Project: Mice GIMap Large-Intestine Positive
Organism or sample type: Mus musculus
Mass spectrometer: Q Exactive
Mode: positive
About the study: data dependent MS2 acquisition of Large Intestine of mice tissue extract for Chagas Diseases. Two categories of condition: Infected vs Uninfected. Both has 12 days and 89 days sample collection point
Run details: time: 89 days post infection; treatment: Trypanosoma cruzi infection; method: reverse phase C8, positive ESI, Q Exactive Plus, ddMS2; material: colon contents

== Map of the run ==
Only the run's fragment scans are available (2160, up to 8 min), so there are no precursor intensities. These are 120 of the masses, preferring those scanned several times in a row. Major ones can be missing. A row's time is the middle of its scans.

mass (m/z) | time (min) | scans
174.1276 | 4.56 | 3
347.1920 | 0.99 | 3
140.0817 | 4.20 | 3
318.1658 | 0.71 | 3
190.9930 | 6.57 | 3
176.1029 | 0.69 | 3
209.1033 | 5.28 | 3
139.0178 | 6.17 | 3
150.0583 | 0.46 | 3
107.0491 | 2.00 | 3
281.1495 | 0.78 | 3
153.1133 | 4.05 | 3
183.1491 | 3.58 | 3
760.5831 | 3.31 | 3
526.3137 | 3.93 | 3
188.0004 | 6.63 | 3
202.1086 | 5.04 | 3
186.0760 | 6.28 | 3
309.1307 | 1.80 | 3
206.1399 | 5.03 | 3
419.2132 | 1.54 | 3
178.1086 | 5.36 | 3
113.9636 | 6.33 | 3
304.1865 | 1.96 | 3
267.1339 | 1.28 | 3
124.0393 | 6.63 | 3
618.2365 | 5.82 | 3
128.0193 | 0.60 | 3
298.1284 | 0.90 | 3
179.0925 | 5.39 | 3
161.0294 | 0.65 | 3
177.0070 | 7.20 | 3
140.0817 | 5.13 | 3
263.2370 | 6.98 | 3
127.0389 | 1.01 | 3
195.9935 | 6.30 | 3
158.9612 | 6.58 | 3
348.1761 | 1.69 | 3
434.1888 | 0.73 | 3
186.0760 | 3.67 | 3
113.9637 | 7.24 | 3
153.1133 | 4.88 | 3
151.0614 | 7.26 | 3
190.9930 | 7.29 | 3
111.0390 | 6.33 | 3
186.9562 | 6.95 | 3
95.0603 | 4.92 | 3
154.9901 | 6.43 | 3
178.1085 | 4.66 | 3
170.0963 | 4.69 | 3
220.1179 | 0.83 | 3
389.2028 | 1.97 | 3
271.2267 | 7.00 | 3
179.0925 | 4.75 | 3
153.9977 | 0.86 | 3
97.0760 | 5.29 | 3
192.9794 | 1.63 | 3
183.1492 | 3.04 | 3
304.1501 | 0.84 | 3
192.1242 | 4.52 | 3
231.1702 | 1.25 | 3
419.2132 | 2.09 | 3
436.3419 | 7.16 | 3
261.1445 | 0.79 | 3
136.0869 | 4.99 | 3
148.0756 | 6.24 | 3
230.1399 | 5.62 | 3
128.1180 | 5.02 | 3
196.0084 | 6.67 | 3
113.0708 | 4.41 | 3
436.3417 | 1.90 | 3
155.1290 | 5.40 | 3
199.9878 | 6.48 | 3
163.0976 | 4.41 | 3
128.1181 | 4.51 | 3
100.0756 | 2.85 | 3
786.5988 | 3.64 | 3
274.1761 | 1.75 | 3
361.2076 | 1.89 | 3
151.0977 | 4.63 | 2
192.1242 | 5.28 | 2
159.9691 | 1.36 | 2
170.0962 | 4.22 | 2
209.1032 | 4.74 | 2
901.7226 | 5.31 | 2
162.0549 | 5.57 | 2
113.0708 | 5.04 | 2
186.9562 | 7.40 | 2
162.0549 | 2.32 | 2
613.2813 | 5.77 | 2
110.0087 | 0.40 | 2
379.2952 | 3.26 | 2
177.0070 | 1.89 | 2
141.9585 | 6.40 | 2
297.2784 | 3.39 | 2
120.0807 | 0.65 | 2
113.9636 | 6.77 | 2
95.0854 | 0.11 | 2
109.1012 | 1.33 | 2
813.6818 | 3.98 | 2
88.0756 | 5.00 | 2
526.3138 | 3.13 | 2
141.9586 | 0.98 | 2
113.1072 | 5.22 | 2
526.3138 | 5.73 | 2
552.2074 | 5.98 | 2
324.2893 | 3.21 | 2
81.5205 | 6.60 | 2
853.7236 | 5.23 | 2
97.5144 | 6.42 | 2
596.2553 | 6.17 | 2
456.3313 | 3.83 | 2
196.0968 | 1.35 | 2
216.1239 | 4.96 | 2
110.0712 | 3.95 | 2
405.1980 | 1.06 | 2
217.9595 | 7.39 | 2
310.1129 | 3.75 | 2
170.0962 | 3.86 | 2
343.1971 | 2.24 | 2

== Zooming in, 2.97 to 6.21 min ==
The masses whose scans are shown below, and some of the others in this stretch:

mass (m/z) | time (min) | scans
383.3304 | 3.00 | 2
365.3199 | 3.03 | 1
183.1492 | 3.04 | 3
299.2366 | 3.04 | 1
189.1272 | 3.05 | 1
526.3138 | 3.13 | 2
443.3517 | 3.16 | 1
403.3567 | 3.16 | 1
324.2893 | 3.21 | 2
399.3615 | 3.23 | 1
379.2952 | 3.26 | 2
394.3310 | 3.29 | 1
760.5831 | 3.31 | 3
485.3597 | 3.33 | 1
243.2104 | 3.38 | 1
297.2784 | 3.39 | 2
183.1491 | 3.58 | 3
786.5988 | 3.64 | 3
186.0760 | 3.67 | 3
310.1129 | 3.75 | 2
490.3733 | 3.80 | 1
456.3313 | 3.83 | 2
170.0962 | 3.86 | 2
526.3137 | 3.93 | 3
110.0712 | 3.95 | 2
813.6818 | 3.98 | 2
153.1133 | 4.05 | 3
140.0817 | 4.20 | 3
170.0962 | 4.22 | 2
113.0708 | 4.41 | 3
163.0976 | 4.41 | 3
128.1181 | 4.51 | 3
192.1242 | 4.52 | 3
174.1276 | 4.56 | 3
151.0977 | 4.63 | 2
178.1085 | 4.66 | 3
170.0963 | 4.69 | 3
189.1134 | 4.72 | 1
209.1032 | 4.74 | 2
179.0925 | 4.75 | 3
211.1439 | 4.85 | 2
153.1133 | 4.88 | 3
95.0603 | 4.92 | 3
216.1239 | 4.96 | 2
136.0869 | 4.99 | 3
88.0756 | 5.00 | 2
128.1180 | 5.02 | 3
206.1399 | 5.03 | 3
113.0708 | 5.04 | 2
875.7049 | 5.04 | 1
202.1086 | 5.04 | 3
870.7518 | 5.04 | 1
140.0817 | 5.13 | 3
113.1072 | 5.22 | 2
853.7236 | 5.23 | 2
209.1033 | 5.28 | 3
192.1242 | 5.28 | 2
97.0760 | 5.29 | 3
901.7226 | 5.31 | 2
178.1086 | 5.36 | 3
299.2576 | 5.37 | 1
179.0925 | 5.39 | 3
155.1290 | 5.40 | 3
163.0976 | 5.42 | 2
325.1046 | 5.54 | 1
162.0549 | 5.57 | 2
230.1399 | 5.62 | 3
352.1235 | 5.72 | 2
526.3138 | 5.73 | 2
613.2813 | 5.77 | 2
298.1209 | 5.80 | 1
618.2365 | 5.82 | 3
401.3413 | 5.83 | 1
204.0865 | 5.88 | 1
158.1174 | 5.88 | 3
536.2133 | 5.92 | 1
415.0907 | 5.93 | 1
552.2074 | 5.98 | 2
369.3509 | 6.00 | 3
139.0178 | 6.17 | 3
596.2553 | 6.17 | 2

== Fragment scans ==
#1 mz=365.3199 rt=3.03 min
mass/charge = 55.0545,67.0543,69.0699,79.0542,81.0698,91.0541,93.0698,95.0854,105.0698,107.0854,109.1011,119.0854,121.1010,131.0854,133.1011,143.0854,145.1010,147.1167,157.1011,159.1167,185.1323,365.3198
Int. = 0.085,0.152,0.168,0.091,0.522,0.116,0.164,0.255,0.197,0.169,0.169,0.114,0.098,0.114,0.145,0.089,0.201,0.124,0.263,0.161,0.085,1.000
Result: Ion C27H41+, likely [M+H-2H2O]+ of C27H44O2; structure open. (p = 0.82). Class: Steroids and steroid derivatives.
Peak assignments: 55.0545 C4H7+; 67.0543 C5H7+; 69.0699 C5H9+; 79.0542 C6H7+; 81.0698 C6H9+; 91.0541 C7H7+; 93.0698 C7H9+; 95.0854 C7H11+; 105.0698 C8H9+; 107.0854 C8H11+; 109.1011 C8H13+; 119.0854 C9H11+; 121.1010 C9H13+; 131.0854 C10H11+; 133.1011 C10H13+; 143.0854 C11H11+; 145.1010 C11H13+; 147.1167 C11H15+; 157.1011 C12H13+; 159.1167 C12H15+; 185.1323 C14H17+; 365.3198 C27H41+ precursor

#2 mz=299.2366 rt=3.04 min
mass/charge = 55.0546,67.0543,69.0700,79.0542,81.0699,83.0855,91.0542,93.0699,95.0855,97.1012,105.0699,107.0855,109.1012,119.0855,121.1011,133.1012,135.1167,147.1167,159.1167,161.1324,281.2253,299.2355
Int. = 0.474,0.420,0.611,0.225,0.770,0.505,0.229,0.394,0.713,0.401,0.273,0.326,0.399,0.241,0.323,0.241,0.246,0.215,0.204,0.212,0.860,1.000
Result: Ion formula probably C21H31O+. (p = 0.70).
Peak assignments: 55.0546 C4H7+; 67.0543 C5H7+; 69.0700 C5H9+; 79.0542 C6H7+; 81.0699 C6H9+; 83.0855 C6H11+; 91.0542 C7H7+; 93.0699 C7H9+; 95.0855 C7H11+; 97.1012 C7H13+; 105.0699 C8H9+; 107.0855 C8H11+; 109.1012 C8H13+; 119.0855 C9H11+; 121.1011 C9H13+; 133.1012 C10H13+; 135.1167 C10H15+; 147.1167 C11H15+; 159.1167 C12H15+; 161.1324 C12H17+; 299.2355 C21H31O+ precursor

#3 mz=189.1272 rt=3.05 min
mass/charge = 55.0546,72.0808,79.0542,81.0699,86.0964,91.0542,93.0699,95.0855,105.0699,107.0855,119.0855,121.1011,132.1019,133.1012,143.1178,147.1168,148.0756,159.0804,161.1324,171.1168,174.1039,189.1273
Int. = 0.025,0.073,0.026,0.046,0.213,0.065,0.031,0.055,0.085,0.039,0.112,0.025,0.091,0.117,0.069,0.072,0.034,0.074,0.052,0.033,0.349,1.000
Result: Losses from the precursor: CO to 161.1324, C2H2O to 147.1168. By mass alone: 171.1168 C13H15+, 161.1324 C12H17+, 147.1168 C11H15+, 133.1012 C10H13+, 121.1011 C9H13+, 119.0855 C9H11+, 107.0855 C8H11+, 105.0699 C8H9+, 95.0855 C7H11+, 93.0699 C7H9+, 91.0542 C7H7+, 81.0699 C6H9+, 79.0542 C6H7+, 55.0546 C4H7+. Commonly read as 91.0542 (benzyl or tropylium), though other structures fit. No confident formula. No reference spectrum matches.

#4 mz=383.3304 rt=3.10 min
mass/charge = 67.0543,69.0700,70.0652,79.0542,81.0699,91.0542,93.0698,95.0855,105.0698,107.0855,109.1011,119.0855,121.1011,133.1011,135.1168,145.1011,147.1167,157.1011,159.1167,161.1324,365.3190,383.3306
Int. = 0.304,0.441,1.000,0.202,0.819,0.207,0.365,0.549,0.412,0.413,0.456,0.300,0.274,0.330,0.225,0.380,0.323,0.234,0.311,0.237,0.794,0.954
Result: Elutes with scan 1, and the two masses fit one molecule, C27H44O2, as [M+H-2H2O]+ there and [M+H-H2O]+ here. Without that clue: Losses from the precursor: H2O to 365.3190. By mass alone: 161.1324 C12H17+, 159.1167 C12H15+, 157.1011 C12H13+, 147.1167 C11H15+, 145.1011 C11H13+, 135.1168 C10H15+, 133.1011 C10H13+, 121.1011 C9H13+, 119.0855 C9H11+, 109.1011 C8H13+, 107.0855 C8H11+, 105.0698 C8H9+, 95.0855 C7H11+, 93.0698 C7H9+, 91.0542 C7H7+, 81.0699 C6H9+, 79.0542 C6H7+, 70.0652 C4H8N+, 69.0700 C5H9+, 67.0543 C5H7+. Commonly read as 91.0542 (benzyl or tropylium), 70.0652 (proline immonium), though other structures fit. No confident formula. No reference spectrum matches.

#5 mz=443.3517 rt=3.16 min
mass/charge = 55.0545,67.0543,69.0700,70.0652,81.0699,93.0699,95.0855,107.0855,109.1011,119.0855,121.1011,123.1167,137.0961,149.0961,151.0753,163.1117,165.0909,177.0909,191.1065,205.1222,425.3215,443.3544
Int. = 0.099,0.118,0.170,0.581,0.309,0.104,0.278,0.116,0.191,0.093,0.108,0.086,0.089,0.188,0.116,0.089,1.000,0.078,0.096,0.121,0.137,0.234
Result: By mass alone: 163.1117 C11H15O+, 151.0753 C9H11O2+, 149.0961 C10H13O+, 137.0961 C9H13O+, 123.1167 C9H15+, 121.1011 C9H13+, 119.0855 C9H11+, 109.1011 C8H13+, 107.0855 C8H11+, 95.0855 C7H11+, 93.0699 C7H9+, 81.0699 C6H9+, 70.0652 C4H8N+, 69.0700 C5H9+, 67.0543 C5H7+, 55.0545 C4H7+. Commonly read as 70.0652 (proline immonium), though other structures fit. No confident formula. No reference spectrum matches.

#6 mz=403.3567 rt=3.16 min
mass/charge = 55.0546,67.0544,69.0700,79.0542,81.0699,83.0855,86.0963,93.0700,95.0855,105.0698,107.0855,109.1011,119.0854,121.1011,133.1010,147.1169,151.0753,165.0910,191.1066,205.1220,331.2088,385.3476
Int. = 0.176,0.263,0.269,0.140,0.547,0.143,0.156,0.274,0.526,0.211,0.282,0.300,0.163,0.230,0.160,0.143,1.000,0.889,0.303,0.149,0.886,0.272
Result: By mass alone: 165.0910 C10H13O2+, 151.0753 C9H11O2+, 147.1169 C11H15+, 133.1010 C10H13+, 121.1011 C9H13+, 119.0854 C9H11+, 109.1011 C8H13+, 107.0855 C8H11+, 105.0698 C8H9+, 95.0855 C7H11+, 93.0700 C7H9+, 86.0963 C5H12N+, 83.0855 C6H11+, 81.0699 C6H9+, 79.0542 C6H7+, 69.0700 C5H9+, 67.0544 C5H7+, 55.0546 C4H7+. Commonly read as 86.0963 (leucine or isoleucine immonium), though other structures fit. No confident formula. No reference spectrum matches.

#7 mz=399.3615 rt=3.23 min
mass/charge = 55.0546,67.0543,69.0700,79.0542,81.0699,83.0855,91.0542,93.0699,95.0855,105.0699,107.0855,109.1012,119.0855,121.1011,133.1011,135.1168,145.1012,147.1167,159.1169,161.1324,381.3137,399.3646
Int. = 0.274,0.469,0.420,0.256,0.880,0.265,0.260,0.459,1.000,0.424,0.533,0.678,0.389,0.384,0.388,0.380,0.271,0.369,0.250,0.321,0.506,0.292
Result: By mass alone: 161.1324 C12H17+, 159.1169 C12H15+, 147.1167 C11H15+, 145.1012 C11H13+, 135.1168 C10H15+, 133.1011 C10H13+, 121.1011 C9H13+, 119.0855 C9H11+, 109.1012 C8H13+, 107.0855 C8H11+, 105.0699 C8H9+, 95.0855 C7H11+, 93.0699 C7H9+, 91.0542 C7H7+, 83.0855 C6H11+, 81.0699 C6H9+, 79.0542 C6H7+, 69.0700 C5H9+, 67.0543 C5H7+, 55.0546 C4H7+. Commonly read as 91.0542 (benzyl or tropylium), though other structures fit. No confident formula. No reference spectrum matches.

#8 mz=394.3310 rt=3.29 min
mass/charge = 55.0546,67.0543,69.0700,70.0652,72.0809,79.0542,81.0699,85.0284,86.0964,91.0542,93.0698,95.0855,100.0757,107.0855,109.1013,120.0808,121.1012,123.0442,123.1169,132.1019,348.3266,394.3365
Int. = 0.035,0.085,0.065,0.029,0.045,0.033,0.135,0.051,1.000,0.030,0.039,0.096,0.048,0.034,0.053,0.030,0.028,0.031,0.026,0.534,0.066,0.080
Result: Tentatively the lipid FA 18:2 amide of leucine (C24H43NO3, [M+H]+). (p = 0.62).
Peak assignments: 67.0543 C5H7+; 69.0700 C5H9+; 72.0809 C4H10N+; 81.0699 C6H9+; 85.0284 C4H5O2+; 86.0964 C5H12N+; 95.0855 C7H11+; 100.0757 C5H10NO+; 109.1013 C8H13+; 132.1019 C6H14NO2+; 348.3266 C23H42NO+

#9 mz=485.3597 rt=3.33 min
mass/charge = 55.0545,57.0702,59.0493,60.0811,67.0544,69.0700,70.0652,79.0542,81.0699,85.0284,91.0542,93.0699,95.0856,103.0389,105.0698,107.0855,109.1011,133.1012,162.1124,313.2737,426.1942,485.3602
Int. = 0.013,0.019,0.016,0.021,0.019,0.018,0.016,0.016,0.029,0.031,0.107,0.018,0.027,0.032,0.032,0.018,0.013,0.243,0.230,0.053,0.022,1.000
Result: Ion C29H50NaO4+, likely [M+Na]+ of C29H50O4; structure open. This ion alone may not settle the call. (p = 0.83).
Peak assignments: 55.0545 C4H7+; 57.0702 C4H9+; 59.0493 C3H7O+; 67.0544 C5H7+; 69.0700 C5H9+; 79.0542 C6H7+; 81.0699 C6H9+; 85.0284 C4H5O2+; 91.0542 C7H7+; 93.0699 C7H9+; 95.0856 C7H11+; 103.0389 C4H7O3+; 105.0698 C8H9+; 107.0855 C8H11+; 109.1011 C8H13+; 133.1012 C10H13+; 313.2737 C19H37O3+; 485.3602 C29H50NaO4+ precursor

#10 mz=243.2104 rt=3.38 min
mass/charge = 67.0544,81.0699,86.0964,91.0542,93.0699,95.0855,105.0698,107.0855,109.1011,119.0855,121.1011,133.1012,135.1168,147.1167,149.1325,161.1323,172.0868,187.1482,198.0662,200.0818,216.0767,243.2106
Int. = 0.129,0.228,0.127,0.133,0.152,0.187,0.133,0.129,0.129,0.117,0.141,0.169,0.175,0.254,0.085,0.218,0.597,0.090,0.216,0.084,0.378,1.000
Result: Losses from the precursor: C4H8 to 187.1482. By mass alone: 161.1323 C12H17+, 149.1325 C11H17+, 147.1167 C11H15+, 135.1168 C10H15+, 133.1012 C10H13+, 121.1011 C9H13+, 119.0855 C9H11+, 109.1011 C8H13+, 107.0855 C8H11+, 105.0698 C8H9+, 95.0855 C7H11+, 93.0699 C7H9+, 91.0542 C7H7+, 81.0699 C6H9+, 67.0544 C5H7+. Commonly read as 91.0542 (benzyl or tropylium), though other structures fit. No confident formula. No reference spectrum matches.

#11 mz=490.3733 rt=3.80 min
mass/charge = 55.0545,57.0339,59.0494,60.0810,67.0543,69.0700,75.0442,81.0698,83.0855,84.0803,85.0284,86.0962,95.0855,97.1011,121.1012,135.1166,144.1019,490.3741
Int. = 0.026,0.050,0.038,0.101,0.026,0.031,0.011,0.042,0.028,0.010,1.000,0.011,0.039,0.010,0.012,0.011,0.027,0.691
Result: Ion formula probably C26H52NO7+. (p = 0.74).
Peak assignments: 57.0339 C3H5O+; 60.0810 C3H10N+; 81.0698 C6H9+; 85.0284 C4H5O2+; 490.3741 C26H52NO7+ precursor

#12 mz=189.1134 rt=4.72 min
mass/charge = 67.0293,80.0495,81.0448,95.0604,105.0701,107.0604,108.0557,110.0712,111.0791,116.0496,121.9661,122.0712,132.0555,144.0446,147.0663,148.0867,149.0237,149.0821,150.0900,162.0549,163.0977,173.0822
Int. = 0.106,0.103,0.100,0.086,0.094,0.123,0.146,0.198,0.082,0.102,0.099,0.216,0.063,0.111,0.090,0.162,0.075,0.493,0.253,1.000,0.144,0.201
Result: Ion formula probably C10H13N4+. May be an in-source fragment. (p = 0.90).
Peak assignments: 67.0293 C3H3N2+; 80.0495 C5H6N+; 81.0448 C4H5N2+; 95.0604 C5H7N2+; 105.0701 C8H9+; 107.0604 C6H7N2+; 108.0557 C5H6N3+; 110.0712 C5H8N3+; 116.0496 C8H6N+; 122.0712 C6H8N3+; 132.0555 C7H6N3+; 147.0663 C7H7N4+; 148.0867 C8H10N3+; 149.0821 C7H9N4+; 150.0900 C7H10N4+•; 163.0977 C8H11N4+; 173.0822 C9H9N4+

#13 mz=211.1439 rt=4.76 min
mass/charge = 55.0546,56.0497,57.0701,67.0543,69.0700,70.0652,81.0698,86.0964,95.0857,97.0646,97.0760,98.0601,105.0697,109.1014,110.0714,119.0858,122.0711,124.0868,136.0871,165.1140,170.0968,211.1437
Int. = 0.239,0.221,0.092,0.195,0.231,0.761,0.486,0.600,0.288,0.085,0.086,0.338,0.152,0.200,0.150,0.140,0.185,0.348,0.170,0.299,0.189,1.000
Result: Composition C11H19N2O2+; not identified further. (p = 1.00).
Peak assignments: 55.0546 C4H7+; 56.0497 C3H6N+; 57.0701 C4H9+; 67.0543 C5H7+; 69.0700 C5H9+; 70.0652 C4H8N+; 81.0698 C6H9+; 86.0964 C5H12N+; 95.0857 C7H11+; 97.0646 C6H9O+; 97.0760 C5H9N2+; 98.0601 C5H8NO+; 105.0697 C8H9+; 109.1014 C8H13+; 119.0858 C9H11+; 165.1140 C10H15NO+•; 211.1437 C11H19N2O2+ precursor
Structure candidates for C11H18N2O2 [M+H]+, most likely first: Cyclo(proline-leucine), CC(C)CC1NC(=O)C2CCCN2C1=O 0.20; something else 0.80

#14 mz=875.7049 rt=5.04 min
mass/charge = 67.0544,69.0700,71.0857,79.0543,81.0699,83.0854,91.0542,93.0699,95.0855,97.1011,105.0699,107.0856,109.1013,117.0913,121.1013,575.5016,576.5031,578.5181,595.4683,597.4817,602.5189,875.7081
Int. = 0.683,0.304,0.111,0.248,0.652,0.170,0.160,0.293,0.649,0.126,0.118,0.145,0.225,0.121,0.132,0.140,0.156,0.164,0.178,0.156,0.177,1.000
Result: By mass alone: 121.1013 C9H13+, 117.0913 C6H13O2+, 109.1013 C8H13+, 107.0856 C8H11+, 105.0699 C8H9+, 97.1011 C7H13+, 95.0855 C7H11+, 93.0699 C7H9+, 91.0542 C7H7+, 83.0854 C6H11+, 81.0699 C6H9+, 79.0543 C6H7+, 71.0857 C5H11+, 69.0700 C5H9+, 67.0544 C5H7+. Commonly read as 91.0542 (benzyl or tropylium), though other structures fit. No confident formula. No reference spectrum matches.

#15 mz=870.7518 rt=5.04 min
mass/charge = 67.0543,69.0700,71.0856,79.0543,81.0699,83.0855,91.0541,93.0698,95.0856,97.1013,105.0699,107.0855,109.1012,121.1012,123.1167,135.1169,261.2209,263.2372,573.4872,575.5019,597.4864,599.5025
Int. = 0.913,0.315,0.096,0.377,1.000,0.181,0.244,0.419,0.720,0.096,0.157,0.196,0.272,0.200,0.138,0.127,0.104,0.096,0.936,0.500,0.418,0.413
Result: Level 3: TG 52:5 | C55H96O6 | [M+NH4]+.
Peak assignments: 67.0543 C5H7+; 69.0700 C5H9+; 71.0856 C5H11+; 79.0543 C6H7+; 81.0699 C6H9+; 83.0855 C6H11+; 91.0541 C7H7+; 93.0698 C7H9+; 95.0856 C7H11+; 97.1013 C7H13+; 105.0699 C8H9+; 107.0855 C8H11+; 109.1012 C8H13+; 121.1012 C9H13+; 123.1167 C9H15+; 135.1169 C10H15+; 261.2209 C18H29O+; 263.2372 C18H31O+; 573.4872 C37H65O4+; 575.5019 C37H67O4+; 597.4864 C39H65O4+; 599.5025 C39H67O4+

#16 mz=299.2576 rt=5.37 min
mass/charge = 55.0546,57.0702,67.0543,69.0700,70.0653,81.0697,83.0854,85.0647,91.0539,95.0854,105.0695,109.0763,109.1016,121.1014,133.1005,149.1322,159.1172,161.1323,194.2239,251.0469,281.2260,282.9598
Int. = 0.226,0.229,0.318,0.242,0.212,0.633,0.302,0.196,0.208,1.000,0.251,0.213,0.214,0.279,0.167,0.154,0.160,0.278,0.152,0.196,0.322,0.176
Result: By mass alone: 109.1016 C8H13+, 95.0854 C7H11+, 91.0539 C7H7+, 85.0647 C5H9O+, 83.0854 C6H11+, 81.0697 C6H9+, 70.0653 C4H8N+, 69.0700 C5H9+, 67.0543 C5H7+, 57.0702 C4H9+, 55.0546 C4H7+. Commonly read as 91.0539 (benzyl or tropylium), 70.0653 (proline immonium), though other structures fit. No confident formula. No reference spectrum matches.

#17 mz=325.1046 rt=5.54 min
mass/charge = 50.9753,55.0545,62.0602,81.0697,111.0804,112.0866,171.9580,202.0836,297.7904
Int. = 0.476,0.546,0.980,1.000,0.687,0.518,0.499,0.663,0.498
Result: Ion formula probably C14H22KO6+. This ion alone may not settle the call.

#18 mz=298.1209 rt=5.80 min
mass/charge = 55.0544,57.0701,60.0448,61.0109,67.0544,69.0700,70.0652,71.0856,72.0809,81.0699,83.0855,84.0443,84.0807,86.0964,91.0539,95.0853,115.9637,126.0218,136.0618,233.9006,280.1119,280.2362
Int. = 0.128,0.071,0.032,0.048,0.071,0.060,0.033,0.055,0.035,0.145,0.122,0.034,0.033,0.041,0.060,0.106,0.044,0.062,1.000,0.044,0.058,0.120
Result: By mass alone: 95.0853 C7H11+, 91.0539 C7H7+, 83.0855 C6H11+, 81.0699 C6H9+, 71.0856 C5H11+, 69.0700 C5H9+, 67.0544 C5H7+, 57.0701 C4H9+, 55.0544 C4H7+. No confident formula. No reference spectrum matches.

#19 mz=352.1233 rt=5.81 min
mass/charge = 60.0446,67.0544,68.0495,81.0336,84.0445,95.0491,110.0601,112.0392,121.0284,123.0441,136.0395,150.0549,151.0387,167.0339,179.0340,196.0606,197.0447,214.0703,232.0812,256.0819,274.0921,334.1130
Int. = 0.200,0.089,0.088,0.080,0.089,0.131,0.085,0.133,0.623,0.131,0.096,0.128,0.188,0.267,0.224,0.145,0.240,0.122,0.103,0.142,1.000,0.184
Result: Level 3: related to the [M+H]+ ion of Aceneuramic acid, CC(=O)NC(C(O)CC(=O)C(=O)O)C(O)C(O)C(O)CO, with +C2H2O (+42.0106 Da). 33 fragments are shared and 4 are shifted. Likely C13H21NO10, observed as [M+H]+. Treat the relationship as a lead only.
Peak assignments: 60.0446 C2H6NO+; 67.0544 C5H7+; 68.0495 C4H6N+; 81.0336 C5H5O+; 84.0445 C4H6NO+; 95.0491 C6H7O+; 110.0601 C6H8NO+; 112.0392 C5H6NO2+; 121.0284 C7H5O2+; 123.0441 C7H7O2+; 136.0395 C7H6NO2+; 150.0549 C8H8NO2+; 151.0387 C8H7O3+; 167.0339 C8H7O4+; 179.0340 C9H7O4+; 214.0703 C9H12NO5+; 232.0812 C9H14NO6+; 256.0819 C11H14NO6+; 274.0921 C11H16NO7+; 334.1130 C13H20NO9+

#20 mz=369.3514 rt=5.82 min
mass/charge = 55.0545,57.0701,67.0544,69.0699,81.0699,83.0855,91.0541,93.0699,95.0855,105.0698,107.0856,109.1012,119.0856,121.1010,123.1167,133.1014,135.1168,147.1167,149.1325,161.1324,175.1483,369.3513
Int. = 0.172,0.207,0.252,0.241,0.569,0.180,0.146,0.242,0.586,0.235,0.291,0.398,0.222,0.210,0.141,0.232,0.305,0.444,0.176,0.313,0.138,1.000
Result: Composition C27H45+; not identified further. (p = 1.00). Class: Steroids and steroid derivatives.
Peak assignments: 55.0545 C4H7+; 57.0701 C4H9+; 67.0544 C5H7+; 69.0699 C5H9+; 81.0699 C6H9+; 83.0855 C6H11+; 91.0541 C7H7+; 93.0699 C7H9+; 95.0855 C7H11+; 105.0698 C8H9+; 107.0856 C8H11+; 109.1012 C8H13+; 119.0856 C9H11+; 121.1010 C9H13+; 123.1167 C9H15+; 133.1014 C10H13+; 135.1168 C10H15+; 147.1167 C11H15+; 149.1325 C11H17+; 161.1324 C12H17+; 175.1483 C13H19+; 369.3513 C27H45+ precursor

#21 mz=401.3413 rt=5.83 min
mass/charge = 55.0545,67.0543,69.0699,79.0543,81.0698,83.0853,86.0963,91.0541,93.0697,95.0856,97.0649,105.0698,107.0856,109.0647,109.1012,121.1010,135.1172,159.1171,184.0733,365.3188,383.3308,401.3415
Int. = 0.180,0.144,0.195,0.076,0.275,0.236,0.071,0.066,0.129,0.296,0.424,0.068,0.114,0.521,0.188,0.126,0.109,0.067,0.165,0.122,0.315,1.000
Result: Formula only (level 4): ion C27H45O2+; adduct uncertain.
Peak assignments: 55.0545 C4H7+; 67.0543 C5H7+; 69.0699 C5H9+; 79.0543 C6H7+; 81.0698 C6H9+; 83.0853 C6H11+; 91.0541 C7H7+; 93.0697 C7H9+; 95.0856 C7H11+; 97.0649 C6H9O+; 105.0698 C8H9+; 107.0856 C8H11+; 109.0647 C7H9O+; 109.1012 C8H13+; 121.1010 C9H13+; 135.1172 C10H15+; 159.1171 C12H15+; 383.3308 C27H43O+; 401.3415 C27H45O2+ precursor

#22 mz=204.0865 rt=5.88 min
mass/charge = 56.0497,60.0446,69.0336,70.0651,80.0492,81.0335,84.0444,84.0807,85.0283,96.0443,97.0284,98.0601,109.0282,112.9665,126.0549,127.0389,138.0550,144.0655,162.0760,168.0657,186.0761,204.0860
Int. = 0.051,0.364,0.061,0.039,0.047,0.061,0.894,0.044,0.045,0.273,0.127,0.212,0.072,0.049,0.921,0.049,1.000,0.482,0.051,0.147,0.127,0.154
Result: C8H15NO6, seen as [M+H-H2O]+. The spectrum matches N-acetylglucosamine, CC(=O)NC1C(O)OC(CO)C(O)C1O (MSI level 2). The isomer N-Acetyl-D-Mannosamine (CC(=O)NC(C=O)C(O)C(O)C(O)CO) fits about as well. Belongs to Organic oxygen compounds / Organooxygen compounds.
Peak assignments: 56.0497 C3H6N+; 60.0446 C2H6NO+; 69.0336 C4H5O+; 70.0651 C4H8N+; 80.0492 C5H6N+; 81.0335 C5H5O+; 84.0444 C4H6NO+; 84.0807 C5H10N+; 85.0283 C4H5O2+; 96.0443 C5H6NO+; 97.0284 C5H5O2+; 98.0601 C5H8NO+; 109.0282 C6H5O2+; 126.0549 C6H8NO2+; 127.0389 C6H7O3+; 138.0550 C7H8NO2+; 144.0655 C6H10NO3+; 168.0657 C8H10NO3+; 186.0761 C8H12NO4+; 204.0860 C8H14NO5+ precursor

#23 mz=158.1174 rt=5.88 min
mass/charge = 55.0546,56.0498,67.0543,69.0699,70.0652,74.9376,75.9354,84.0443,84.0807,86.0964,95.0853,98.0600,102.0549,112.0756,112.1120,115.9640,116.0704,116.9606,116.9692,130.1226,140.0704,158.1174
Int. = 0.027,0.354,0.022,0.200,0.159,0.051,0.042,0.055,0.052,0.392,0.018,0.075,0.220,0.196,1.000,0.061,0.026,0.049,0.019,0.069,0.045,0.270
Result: Ion C8H16NO2+, likely [M+H]+ of C8H15NO2; structure open. (p = 0.86).
Peak assignments: 56.0498 C3H6N+; 69.0699 C5H9+; 70.0652 C4H8N+; 84.0443 C4H6NO+; 84.0807 C5H10N+; 86.0964 C5H12N+; 98.0600 C5H8NO+; 102.0549 C4H8NO2+; 112.0756 C6H10NO+; 112.1120 C7H14N+; 130.1226 C7H16NO+; 158.1174 C8H16NO2+ precursor
Structure candidates for C8H15NO2 [M+H]+, most likely first: 2-(ethenylamino)-4-methylpentanoic acid, C=CNC(CC(C)C)C(=O)O 0.13; 2-methyl-4-(2-methylpropyl)-1,3-oxazolidin-5-one, CC(C)CC1NC(C)OC1=O 0.04; something else 0.83

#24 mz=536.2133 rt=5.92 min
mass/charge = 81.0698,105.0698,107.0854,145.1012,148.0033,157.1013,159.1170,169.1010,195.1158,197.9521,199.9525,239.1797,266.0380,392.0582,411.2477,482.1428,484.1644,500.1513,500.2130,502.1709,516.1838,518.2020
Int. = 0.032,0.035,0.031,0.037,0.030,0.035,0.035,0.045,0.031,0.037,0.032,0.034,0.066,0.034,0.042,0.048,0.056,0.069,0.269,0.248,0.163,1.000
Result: Losses from the precursor: H2O to 518.2020. Formula candidates: C26H34NO11+, score 0.84. If C26H34NO11+: fragments: 518.2020 C26H32NO10+, 502.1709 C25H28NO10+, 169.1010 C13H13+. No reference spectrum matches.

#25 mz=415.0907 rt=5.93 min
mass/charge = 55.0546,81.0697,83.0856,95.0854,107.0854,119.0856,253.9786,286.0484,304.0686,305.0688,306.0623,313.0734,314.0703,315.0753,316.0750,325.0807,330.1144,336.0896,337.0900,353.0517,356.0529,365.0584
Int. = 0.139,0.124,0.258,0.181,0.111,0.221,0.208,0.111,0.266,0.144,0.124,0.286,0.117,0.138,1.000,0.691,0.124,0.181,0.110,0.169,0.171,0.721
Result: Losses from the precursor: C5H7NO3 to 286.0484. By mass alone: 119.0856 C9H11+, 107.0854 C8H11+, 95.0854 C7H11+, 83.0856 C6H11+, 81.0697 C6H9+, 55.0546 C4H7+. No confident formula. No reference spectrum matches.

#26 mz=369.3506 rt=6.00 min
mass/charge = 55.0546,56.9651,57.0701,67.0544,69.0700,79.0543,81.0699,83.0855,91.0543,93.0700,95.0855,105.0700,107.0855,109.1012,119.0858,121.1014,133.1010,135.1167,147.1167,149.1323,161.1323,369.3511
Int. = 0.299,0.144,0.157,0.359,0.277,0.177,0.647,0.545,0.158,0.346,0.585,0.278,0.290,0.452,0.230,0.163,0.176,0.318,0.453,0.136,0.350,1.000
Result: Composition C27H45+; not identified further. (p = 1.00). Class: Steroids and steroid derivatives.
Peak assignments: 55.0546 C4H7+; 57.0701 C4H9+; 67.0544 C5H7+; 69.0700 C5H9+; 79.0543 C6H7+; 81.0699 C6H9+; 83.0855 C6H11+; 91.0543 C7H7+; 93.0700 C7H9+; 95.0855 C7H11+; 105.0700 C8H9+; 107.0855 C8H11+; 109.1012 C8H13+; 119.0858 C9H11+; 121.1014 C9H13+; 133.1010 C10H13+; 135.1167 C10H15+; 147.1167 C11H15+; 149.1323 C11H17+; 161.1323 C12H17+; 369.3511 C27H45+ precursor

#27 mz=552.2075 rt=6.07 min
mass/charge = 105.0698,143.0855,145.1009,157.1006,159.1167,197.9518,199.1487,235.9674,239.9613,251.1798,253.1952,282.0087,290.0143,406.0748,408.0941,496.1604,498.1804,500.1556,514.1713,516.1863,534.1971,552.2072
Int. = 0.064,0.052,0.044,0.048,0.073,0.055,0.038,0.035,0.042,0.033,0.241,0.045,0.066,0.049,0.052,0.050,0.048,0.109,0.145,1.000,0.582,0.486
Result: Formula only (level 4): ion C26H34NO12+; adduct uncertain.
Peak assignments: 105.0698 C8H9+; 143.0855 C11H11+; 145.1009 C11H13+; 157.1006 C12H13+; 159.1167 C12H15+; 239.9613 C4H2NO11+; 253.1952 C19H25+; 282.0087 C7H8NO11+; 290.0143 C9H8NO10+; 500.1556 C25H26NO10+; 516.1863 C26H30NO10+; 534.1971 C26H32NO11+; 552.2072 C26H34NO12+ precursor

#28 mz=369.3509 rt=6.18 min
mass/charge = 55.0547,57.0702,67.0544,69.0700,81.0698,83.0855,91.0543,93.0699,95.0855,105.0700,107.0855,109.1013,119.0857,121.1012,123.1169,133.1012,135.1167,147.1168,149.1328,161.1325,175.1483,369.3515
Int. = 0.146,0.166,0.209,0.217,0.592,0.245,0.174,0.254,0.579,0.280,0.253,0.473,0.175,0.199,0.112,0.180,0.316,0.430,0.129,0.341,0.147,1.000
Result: Composition C27H45+; not identified further. (p = 1.00). Class: Steroids and steroid derivatives.
Peak assignments: 55.0547 C4H7+; 57.0702 C4H9+; 67.0544 C5H7+; 69.0700 C5H9+; 81.0698 C6H9+; 83.0855 C6H11+; 91.0543 C7H7+; 93.0699 C7H9+; 95.0855 C7H11+; 105.0700 C8H9+; 107.0855 C8H11+; 109.1013 C8H13+; 119.0857 C9H11+; 121.1012 C9H13+; 123.1169 C9H15+; 133.1012 C10H13+; 135.1167 C10H15+; 147.1168 C11H15+; 149.1328 C11H17+; 161.1325 C12H17+; 175.1483 C13H19+; 369.3515 C27H45+ precursor

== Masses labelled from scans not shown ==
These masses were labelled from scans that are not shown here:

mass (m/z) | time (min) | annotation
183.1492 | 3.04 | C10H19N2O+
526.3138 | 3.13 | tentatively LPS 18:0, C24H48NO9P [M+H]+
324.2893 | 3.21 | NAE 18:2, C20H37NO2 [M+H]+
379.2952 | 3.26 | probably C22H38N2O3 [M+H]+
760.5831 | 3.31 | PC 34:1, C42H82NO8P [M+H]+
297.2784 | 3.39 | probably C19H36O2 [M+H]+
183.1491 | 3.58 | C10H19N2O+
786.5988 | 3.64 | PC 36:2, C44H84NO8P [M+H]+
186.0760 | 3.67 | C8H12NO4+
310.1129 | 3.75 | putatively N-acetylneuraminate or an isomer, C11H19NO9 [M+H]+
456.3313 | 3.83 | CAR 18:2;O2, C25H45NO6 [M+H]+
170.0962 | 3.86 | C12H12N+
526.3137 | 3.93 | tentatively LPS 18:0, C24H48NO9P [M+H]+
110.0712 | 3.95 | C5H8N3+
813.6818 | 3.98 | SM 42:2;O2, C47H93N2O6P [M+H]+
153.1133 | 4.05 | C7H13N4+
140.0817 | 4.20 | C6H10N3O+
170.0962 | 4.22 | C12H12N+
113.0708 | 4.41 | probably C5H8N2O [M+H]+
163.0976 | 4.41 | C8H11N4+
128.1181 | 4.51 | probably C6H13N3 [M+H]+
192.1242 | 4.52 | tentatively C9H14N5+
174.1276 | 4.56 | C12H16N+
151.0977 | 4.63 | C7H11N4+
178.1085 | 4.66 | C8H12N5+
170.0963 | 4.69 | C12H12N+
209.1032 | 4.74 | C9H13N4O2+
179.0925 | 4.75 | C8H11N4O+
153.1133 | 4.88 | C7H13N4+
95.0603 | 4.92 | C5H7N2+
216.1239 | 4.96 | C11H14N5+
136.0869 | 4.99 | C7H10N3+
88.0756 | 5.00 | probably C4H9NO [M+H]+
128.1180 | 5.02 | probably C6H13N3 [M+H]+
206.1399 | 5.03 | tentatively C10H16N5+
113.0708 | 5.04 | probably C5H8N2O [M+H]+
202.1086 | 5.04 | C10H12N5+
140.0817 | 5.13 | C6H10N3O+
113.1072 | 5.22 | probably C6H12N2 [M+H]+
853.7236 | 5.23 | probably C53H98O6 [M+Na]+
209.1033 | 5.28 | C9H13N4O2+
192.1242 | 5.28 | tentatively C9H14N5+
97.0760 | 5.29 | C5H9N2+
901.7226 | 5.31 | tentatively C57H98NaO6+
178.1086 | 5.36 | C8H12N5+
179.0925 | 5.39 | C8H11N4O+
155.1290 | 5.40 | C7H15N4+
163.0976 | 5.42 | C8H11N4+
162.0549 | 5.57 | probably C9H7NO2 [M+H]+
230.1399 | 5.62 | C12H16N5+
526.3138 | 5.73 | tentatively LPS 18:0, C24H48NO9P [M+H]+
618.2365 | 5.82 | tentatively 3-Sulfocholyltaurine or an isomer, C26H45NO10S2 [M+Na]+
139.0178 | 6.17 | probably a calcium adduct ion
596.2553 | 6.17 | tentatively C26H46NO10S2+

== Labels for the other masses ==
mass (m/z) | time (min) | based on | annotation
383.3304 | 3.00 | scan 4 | unlabelled
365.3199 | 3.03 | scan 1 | probably C27H44O2 [M+H-2H2O]+
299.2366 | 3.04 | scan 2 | tentatively C21H31O+
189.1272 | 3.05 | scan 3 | unlabelled
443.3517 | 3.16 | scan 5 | unlabelled
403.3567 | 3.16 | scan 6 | unlabelled
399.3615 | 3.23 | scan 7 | unlabelled
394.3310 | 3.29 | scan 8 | tentatively FA 18:2 amide of leucine, C24H43NO3 [M+H]+
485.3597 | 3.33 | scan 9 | probably C29H50O4 [M+Na]+
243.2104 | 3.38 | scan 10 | unlabelled
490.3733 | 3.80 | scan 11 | tentatively C26H52NO7+
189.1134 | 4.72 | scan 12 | tentatively C10H13N4+
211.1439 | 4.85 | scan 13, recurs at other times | C11H19N2O2+ (perhaps background, or a peak's tail)
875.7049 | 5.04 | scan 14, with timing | probably [M+Na]+ of the molecule that gives 870.7518 (TG 52:5)
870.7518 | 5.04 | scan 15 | TG 52:5, C55H96O6 [M+NH4]+
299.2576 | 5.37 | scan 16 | unlabelled
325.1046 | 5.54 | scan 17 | tentatively C14H22KO6+
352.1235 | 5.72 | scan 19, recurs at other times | probably C13H21NO10 [M+H]+ (perhaps background, or a peak's tail)
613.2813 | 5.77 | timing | probably [M+NH4]+ of the molecule that gives 618.2365 (tentatively 3-Sulfocholyltaurine or an isomer)
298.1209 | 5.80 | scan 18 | unlabelled
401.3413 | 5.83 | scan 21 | C27H45O2+
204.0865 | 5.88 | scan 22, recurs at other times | putatively N-acetylglucosamine or an isomer, C8H15NO6 [M+H-H2O]+ (perhaps background, or a peak's tail)
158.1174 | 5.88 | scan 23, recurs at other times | probably C8H15NO2 [M+H]+ (perhaps background, or a peak's tail)
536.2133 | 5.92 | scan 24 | unlabelled
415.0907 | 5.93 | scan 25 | unlabelled
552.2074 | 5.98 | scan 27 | C26H34NO12+
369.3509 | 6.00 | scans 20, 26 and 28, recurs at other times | C27H45+ (perhaps background, or a peak's tail)

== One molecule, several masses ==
- At 5.04 min, 2 masses probably come from one molecule, TG 52:5 (C55H96O6): 870.7518 [M+NH4]+ and 875.7049 [M+Na]+.
- At 5.82 min, 2 masses probably come from one molecule, tentatively 3-Sulfocholyltaurine or an isomer (C26H45NO10S2): 618.2365 [M+Na]+ and 613.2813 [M+NH4]+.